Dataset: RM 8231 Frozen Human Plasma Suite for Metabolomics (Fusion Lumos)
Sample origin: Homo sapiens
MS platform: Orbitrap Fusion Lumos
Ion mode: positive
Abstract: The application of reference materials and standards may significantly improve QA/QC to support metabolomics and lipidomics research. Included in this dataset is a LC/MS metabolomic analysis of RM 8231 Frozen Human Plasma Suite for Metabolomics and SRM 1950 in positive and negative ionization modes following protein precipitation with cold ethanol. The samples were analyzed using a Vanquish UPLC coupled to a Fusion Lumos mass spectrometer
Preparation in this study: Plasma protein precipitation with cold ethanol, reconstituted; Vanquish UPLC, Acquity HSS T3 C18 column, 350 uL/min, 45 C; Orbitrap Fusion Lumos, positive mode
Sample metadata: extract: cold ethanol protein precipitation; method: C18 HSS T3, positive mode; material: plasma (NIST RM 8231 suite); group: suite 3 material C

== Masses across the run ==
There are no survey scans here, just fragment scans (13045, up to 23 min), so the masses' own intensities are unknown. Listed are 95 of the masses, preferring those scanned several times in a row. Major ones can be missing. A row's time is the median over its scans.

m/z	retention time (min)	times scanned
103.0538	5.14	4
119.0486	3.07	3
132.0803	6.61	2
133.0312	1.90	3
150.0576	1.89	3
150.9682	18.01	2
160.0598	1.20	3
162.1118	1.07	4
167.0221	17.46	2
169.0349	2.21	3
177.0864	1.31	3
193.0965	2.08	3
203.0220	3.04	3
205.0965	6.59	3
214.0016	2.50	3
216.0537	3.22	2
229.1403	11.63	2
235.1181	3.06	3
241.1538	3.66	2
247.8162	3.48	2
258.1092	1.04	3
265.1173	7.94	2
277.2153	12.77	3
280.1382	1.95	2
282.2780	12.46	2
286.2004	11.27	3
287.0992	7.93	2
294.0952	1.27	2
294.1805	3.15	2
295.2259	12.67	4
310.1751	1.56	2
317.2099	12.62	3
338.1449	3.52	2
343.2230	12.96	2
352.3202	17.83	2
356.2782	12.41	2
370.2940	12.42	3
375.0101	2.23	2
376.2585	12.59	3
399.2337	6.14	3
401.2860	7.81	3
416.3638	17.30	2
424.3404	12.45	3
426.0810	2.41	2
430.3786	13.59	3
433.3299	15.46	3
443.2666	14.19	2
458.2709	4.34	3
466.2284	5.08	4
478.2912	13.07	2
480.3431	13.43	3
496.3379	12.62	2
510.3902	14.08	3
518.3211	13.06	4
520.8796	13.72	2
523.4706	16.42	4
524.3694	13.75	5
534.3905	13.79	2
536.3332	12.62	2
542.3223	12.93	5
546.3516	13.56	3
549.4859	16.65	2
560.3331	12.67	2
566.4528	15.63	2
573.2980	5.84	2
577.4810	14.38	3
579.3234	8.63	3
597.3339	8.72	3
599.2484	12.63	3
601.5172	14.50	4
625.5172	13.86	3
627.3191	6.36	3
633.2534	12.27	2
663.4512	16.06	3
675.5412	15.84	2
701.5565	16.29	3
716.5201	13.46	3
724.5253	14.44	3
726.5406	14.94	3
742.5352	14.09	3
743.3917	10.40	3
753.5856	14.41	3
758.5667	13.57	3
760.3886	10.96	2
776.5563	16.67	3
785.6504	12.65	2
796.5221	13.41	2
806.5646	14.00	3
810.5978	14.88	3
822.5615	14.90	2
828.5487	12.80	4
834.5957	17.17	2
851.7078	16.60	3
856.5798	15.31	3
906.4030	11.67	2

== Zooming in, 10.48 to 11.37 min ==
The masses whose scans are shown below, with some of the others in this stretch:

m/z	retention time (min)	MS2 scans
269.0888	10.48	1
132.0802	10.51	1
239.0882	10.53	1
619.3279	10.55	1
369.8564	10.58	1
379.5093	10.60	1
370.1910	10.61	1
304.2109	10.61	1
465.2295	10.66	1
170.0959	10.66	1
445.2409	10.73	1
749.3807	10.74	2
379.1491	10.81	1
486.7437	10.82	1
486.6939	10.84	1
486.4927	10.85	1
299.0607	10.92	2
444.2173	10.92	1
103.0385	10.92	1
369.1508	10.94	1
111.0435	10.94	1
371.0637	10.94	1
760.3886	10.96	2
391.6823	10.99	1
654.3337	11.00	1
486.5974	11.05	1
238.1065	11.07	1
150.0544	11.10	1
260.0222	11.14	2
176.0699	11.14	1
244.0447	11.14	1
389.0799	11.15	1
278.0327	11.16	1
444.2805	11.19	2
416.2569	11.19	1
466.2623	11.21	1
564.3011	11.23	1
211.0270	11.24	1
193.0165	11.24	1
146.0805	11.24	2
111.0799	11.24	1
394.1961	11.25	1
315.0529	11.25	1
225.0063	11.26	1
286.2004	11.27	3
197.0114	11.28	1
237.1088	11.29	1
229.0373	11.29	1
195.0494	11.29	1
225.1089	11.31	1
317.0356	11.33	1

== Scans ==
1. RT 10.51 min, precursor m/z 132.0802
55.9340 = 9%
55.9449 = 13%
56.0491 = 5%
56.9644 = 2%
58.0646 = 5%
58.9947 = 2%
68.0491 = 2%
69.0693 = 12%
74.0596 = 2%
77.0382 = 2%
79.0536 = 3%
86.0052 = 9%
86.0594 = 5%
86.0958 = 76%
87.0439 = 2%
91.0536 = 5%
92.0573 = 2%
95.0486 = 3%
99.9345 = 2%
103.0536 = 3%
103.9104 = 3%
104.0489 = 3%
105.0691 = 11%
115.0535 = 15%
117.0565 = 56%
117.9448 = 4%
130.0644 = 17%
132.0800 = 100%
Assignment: Ion formula C9H10N+; adduct and structure open.

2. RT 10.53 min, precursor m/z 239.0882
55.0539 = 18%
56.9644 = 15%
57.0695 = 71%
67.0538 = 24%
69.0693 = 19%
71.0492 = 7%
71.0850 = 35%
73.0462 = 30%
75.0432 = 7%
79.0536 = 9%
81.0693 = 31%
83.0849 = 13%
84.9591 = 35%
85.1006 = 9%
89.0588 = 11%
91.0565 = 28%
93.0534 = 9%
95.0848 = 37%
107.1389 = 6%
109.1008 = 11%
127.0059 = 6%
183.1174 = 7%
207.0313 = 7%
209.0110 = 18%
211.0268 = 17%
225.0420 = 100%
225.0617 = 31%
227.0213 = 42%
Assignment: By mass alone: 109.1008 C8H13+, 95.0848 C7H11+, 89.0588 C4H9O2+, 85.1006 C6H13+, 83.0849 C6H11+, 81.0693 C6H9+, 79.0536 C6H7+, 75.0432 C3H7O2+, 71.0850 C5H11+, 69.0693 C5H9+, 67.0538 C5H7+, 57.0695 C4H9+, 55.0539 C4H7+.

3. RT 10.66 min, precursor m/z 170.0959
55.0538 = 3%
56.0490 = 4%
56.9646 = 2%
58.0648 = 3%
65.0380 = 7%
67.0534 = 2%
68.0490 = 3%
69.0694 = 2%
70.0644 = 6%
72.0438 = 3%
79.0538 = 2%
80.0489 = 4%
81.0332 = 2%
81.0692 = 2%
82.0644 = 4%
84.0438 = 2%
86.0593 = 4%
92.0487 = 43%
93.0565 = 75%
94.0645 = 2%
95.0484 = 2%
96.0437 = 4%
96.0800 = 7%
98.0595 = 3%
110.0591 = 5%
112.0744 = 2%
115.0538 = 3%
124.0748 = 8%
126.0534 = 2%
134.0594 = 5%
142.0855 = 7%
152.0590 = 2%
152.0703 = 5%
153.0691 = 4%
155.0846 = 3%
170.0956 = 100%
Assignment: Ion formula C12H12N+; adduct and structure open. A better scan would help confirm this. Confidence 0.98.
Annotated peaks: 170.0956 C12H12N+ precursor; 153.0691 C12H9+ loss of NH3; 115.0538 C9H7+ loss of C3H5N; 93.0565 C6H7N+•; 92.0487 C6H6N+ loss of C6H6; 82.0644 C5H8N+ loss of C7H4; 80.0489 C5H6N+ loss of C7H6; 70.0644 C4H8N+ loss of C8H4; 65.0380 C5H5+ loss of C7H7N; 56.0490 C3H6N+ loss of C9H6

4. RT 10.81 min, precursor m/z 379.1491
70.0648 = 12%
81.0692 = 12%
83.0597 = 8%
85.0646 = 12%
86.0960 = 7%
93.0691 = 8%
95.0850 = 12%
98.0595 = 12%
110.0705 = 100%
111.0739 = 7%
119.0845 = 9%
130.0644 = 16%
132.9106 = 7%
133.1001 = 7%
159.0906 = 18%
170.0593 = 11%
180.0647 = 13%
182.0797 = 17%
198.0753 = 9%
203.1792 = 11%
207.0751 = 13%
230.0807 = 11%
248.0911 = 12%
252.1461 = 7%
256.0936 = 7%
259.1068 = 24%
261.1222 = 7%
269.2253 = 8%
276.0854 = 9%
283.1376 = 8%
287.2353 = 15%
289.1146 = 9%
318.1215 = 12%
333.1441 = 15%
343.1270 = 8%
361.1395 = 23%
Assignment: By mass alone: 159.0906 C10H11N2+, 133.1001 C10H13+, 130.0644 C9H8N+, 119.0845 C9H11+, 110.0705 C5H8N3+, 98.0595 C5H8NO+, 95.0850 C7H11+, 93.0691 C7H9+, 86.0960 C5H12N+, 85.0646 C5H9O+, 83.0597 C4H7N2+, 81.0692 C6H9+, 70.0648 C4H8N+.

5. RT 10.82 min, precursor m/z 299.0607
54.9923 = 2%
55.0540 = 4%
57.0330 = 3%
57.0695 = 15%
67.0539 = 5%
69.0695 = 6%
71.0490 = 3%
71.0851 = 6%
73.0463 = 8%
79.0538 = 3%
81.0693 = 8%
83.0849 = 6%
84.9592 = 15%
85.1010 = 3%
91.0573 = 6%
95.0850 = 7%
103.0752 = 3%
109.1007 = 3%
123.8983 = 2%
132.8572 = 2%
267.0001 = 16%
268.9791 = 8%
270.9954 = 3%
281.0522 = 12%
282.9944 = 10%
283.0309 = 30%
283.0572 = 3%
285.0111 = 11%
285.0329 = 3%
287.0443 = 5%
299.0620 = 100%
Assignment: Ion formula C10H11N4O7+; adduct and structure open. May be an in-source fragment.

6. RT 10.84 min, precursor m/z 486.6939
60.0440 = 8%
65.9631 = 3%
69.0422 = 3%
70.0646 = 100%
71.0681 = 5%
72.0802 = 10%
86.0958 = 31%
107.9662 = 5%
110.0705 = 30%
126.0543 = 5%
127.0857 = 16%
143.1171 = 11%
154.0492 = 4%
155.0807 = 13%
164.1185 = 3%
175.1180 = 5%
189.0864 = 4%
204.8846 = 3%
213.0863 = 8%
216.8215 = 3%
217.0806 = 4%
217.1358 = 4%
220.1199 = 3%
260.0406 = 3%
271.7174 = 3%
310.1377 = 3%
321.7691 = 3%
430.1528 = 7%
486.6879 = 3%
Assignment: By mass alone: 155.0807 C7H11N2O2+, 143.1171 C7H15N2O+, 127.0857 C6H11N2O+, 126.0543 C6H8NO2+, 110.0705 C5H8N3+, 86.0958 C5H12N+, 72.0802 C4H10N+, 70.0646 C4H8N+, 60.0440 C2H6NO+.

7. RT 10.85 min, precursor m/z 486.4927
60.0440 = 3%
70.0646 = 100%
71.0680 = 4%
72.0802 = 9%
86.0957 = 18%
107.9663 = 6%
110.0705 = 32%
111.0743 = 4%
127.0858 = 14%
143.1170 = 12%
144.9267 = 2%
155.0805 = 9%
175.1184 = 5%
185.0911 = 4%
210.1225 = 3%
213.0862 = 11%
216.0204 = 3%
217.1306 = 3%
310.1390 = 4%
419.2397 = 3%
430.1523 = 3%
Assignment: By mass alone: 155.0805 C7H11N2O2+, 143.1170 C7H15N2O+, 127.0858 C6H11N2O+, 110.0705 C5H8N3+, 86.0957 C5H12N+, 72.0802 C4H10N+, 70.0646 C4H8N+.

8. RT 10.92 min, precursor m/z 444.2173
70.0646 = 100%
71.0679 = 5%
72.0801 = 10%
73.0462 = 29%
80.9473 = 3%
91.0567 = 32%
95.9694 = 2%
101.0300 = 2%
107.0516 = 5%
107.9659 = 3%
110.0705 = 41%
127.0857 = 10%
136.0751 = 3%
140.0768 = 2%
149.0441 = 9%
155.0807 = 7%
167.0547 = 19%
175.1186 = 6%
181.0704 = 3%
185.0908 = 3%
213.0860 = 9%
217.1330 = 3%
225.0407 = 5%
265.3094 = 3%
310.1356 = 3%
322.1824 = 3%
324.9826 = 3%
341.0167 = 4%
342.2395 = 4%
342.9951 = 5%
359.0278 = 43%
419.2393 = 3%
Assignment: By mass alone: 155.0807 C7H11N2O2+, 127.0857 C6H11N2O+, 110.0705 C5H8N3+, 72.0801 C4H10N+, 70.0646 C4H8N+.

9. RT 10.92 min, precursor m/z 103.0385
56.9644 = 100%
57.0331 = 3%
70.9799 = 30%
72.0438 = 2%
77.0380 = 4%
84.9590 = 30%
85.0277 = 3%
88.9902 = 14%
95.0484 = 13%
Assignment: Best ion formula, uncertain: C4H7O3+. The call may need more than this one scan. Much of the strong signal is not assigned to this ion.

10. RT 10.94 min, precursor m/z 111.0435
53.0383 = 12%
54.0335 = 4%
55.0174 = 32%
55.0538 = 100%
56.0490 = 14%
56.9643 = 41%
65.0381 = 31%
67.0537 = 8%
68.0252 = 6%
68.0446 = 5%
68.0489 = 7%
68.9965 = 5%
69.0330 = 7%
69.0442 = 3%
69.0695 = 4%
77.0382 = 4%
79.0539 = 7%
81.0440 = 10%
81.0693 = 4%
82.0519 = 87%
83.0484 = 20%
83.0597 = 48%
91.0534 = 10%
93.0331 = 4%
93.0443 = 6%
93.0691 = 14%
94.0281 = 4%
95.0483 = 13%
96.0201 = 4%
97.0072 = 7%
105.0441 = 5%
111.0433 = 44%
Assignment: C6H7O2+; most likely C6H6O2 as [M+H]+. No structure assigned.

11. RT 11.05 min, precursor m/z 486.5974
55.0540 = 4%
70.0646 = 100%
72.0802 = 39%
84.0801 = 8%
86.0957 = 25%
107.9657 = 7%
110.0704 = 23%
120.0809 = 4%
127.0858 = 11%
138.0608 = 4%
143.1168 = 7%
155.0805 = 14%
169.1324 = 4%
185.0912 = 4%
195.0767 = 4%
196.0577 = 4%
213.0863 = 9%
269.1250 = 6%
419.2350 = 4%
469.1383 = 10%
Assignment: By mass alone: 155.0805 C7H11N2O2+, 143.1168 C7H15N2O+, 127.0858 C6H11N2O+, 110.0704 C5H8N3+, 86.0957 C5H12N+, 84.0801 C5H10N+, 72.0802 C4H10N+, 70.0646 C4H8N+.

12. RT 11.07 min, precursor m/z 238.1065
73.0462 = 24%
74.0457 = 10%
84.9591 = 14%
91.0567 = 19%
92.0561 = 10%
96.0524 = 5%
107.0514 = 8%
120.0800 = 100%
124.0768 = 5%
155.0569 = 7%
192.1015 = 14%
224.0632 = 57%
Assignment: C12H16NO4+; most likely C12H15NO4 as [M+H]+. No structure assigned.

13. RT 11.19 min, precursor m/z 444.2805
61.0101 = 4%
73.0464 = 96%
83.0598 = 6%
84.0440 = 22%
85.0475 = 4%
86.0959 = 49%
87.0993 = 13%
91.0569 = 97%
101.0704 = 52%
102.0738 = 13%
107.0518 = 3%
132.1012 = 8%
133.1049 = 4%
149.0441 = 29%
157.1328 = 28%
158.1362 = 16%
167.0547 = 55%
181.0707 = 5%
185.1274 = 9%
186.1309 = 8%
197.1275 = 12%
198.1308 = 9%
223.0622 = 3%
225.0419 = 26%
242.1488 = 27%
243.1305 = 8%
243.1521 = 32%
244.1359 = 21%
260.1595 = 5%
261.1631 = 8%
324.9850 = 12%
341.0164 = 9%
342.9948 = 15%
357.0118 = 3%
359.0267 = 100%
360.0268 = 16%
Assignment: Ion formula C20H38N5O6+; adduct and structure open. A better scan would help confirm this. Much of the strong signal is not assigned to this ion.

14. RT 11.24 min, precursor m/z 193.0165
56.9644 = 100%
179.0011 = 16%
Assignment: Likely calcium adduct ion: CaC8H9O3+. Confidence 0.72.

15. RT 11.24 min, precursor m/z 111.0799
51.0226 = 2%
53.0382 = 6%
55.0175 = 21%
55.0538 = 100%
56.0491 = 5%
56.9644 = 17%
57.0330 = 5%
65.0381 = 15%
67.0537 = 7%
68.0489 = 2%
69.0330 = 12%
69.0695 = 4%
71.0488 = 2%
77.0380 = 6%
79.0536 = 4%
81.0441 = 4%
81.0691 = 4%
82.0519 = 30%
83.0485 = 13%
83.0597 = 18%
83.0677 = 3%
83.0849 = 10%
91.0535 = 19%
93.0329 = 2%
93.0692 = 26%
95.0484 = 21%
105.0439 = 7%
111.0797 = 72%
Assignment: C7H11O+; most likely C7H10O as [M+H]+. No structure assigned. Confidence 0.82.
Annotated peaks: 111.0797 C7H11O+ precursor; 95.0484 C6H7O+ loss of CH4; 93.0692 C7H9+ loss of H2O; 83.0849 C6H11+ loss of CO; 83.0485 C5H7O+ loss of C2H4; 81.0691 C6H9+ loss of CH2O; 77.0380 C6H5+; 69.0695 C5H9+ loss of C2H2O; 69.0330 C4H5O+ loss of C3H6; 67.0537 C5H7+ loss of C2H4O; 65.0381 C5H5+ loss of C2H6O; 57.0330 C3H5O+ loss of C4H6; 55.0538 C4H7+ loss of C3H4O; 55.0175 C3H3O+ loss of C4H8; 53.0382 C4H5+ loss of C3H6O

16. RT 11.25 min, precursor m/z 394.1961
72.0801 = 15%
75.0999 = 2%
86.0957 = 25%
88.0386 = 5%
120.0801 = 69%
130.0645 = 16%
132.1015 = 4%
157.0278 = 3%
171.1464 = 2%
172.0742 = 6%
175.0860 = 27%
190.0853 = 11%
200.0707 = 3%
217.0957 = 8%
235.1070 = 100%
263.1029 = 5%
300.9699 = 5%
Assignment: C19H28N3O6+; most likely C19H27N3O6 as [M+H]+. No structure assigned. Confidence 0.99.
Annotated peaks: 235.1070 C12H15N2O3+ loss of C7H13NO3; 217.0957 C12H13N2O2+ loss of C7H15NO4; 190.0853 C11H12NO2+; 175.0860 C10H11N2O+; 172.0742 C11H10NO+; 132.1015 C6H14NO2+; 130.0645 C9H8N+; 120.0801 C8H10N+; 88.0386 C3H6NO2+; 86.0957 C5H12N+; 72.0801 C4H10N+

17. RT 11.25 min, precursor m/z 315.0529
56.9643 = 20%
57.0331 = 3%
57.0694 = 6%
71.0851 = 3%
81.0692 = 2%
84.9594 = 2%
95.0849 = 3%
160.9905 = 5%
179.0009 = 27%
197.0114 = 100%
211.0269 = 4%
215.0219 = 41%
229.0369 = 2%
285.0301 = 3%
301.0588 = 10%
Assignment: Likely metal adduct ion. Confidence 0.56.

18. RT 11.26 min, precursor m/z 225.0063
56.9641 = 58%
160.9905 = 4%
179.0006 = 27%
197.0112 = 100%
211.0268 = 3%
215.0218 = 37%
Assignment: Likely calcium adduct ion: CaC8H9O5+. Confidence 0.83.

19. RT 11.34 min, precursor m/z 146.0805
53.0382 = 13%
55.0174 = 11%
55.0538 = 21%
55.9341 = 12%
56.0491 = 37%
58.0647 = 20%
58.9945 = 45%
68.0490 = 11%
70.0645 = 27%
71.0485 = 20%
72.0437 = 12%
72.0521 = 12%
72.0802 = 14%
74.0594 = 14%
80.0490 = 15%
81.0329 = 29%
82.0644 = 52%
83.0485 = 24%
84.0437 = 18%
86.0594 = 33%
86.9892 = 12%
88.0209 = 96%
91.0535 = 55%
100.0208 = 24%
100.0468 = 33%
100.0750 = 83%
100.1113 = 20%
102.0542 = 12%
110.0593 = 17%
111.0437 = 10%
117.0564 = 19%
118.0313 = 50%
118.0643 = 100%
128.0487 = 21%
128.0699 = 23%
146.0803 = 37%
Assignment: Best ion formula, uncertain: C6H12NO3+. Confidence 0.51.
Annotated peaks: 146.0803 C6H12NO3+ precursor; 128.0699 C6H10NO2+ loss of H2O; 111.0437 C6H7O2+ loss of H2O + NH3; 110.0593 C6H8NO+ loss of 2 H2O; 102.0542 C4H8NO2+ loss of C2H4O; 100.0750 C5H10NO+ loss of CH2O2; 86.0594 C4H8NO+ loss of C2H4O2; 84.0437 C4H6NO+ loss of C2H6O2; 83.0485 C5H7O+ loss of CH5NO2; 82.0644 C5H8N+ loss of CH2O2 + H2O; 81.0329 C5H5O+; 80.0490 C5H6N+; 74.0594 C3H8NO+ loss of C3H4O2; 72.0802 C4H10N+ loss of C2H2O3; 72.0437 C3H6NO+ loss of C3H6O2; 71.0485 C4H7O+ loss of C2H5NO2; 70.0645 C4H8N+ loss of C2H4O3; 68.0490 C4H6N+ loss of C2H6O3; 58.0647 C3H8N+ loss of C3H4O3; 56.0491 C3H6N+ loss of C3H6O3; 55.0538 C4H7+ loss of C2H5NO3; 55.0174 C3H3O+ loss of C3H9NO2; 53.0382 C4H5+ loss of C2H7NO3

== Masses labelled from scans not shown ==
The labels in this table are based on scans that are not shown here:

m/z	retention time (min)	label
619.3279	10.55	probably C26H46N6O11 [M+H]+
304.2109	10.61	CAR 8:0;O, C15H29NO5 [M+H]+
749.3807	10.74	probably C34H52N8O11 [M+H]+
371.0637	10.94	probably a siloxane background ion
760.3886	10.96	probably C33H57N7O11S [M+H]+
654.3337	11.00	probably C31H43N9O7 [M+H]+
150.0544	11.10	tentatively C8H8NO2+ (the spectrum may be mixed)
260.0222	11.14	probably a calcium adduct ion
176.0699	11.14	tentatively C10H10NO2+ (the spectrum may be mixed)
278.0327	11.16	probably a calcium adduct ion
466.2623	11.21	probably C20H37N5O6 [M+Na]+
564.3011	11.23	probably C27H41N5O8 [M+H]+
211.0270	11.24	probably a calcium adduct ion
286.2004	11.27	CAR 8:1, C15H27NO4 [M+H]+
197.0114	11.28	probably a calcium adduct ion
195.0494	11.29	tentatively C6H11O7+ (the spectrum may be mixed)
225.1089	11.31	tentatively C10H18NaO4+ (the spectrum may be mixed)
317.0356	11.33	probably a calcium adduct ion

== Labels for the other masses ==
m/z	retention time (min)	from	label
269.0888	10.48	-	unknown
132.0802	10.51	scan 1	probably C9H10N+
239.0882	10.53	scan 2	unknown
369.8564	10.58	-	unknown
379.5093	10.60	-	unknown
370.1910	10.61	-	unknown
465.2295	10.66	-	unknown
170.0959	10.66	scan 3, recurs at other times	probably C12H12N+ (perhaps background, or a peak's tail)
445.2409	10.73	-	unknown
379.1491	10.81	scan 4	unknown
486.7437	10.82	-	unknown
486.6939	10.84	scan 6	unknown
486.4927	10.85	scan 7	unknown
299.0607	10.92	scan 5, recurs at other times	probably C10H11N4O7+ (perhaps background, or a peak's tail)
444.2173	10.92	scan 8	unknown
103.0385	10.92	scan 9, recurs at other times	tentatively C4H7O3+ (the spectrum may be mixed) (perhaps background, or a peak's tail)
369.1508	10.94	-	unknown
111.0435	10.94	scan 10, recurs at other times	probably C6H6O2 [M+H]+ (perhaps background, or a peak's tail)
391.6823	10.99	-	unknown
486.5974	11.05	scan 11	unknown
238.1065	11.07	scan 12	probably C12H15NO4 [M+H]+
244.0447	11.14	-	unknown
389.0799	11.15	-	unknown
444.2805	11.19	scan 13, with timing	probably [M+H]+ of the molecule that gives 466.2623 (C20H37N5O6)
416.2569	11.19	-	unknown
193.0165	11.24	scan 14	probably a calcium adduct ion
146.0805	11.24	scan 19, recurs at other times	tentatively C6H12NO3+ (perhaps background, or a peak's tail)
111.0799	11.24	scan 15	probably C7H10O [M+H]+
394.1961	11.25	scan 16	probably C19H27N3O6 [M+H]+
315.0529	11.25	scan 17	probably a metal adduct ion
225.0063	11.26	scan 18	probably a calcium adduct ion
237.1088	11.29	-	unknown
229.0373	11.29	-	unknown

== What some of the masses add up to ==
- At 11.21 min, 2 masses probably come from one molecule, C20H37N5O6: 466.2623 [M+Na]+ and 444.2805 [M+H]+.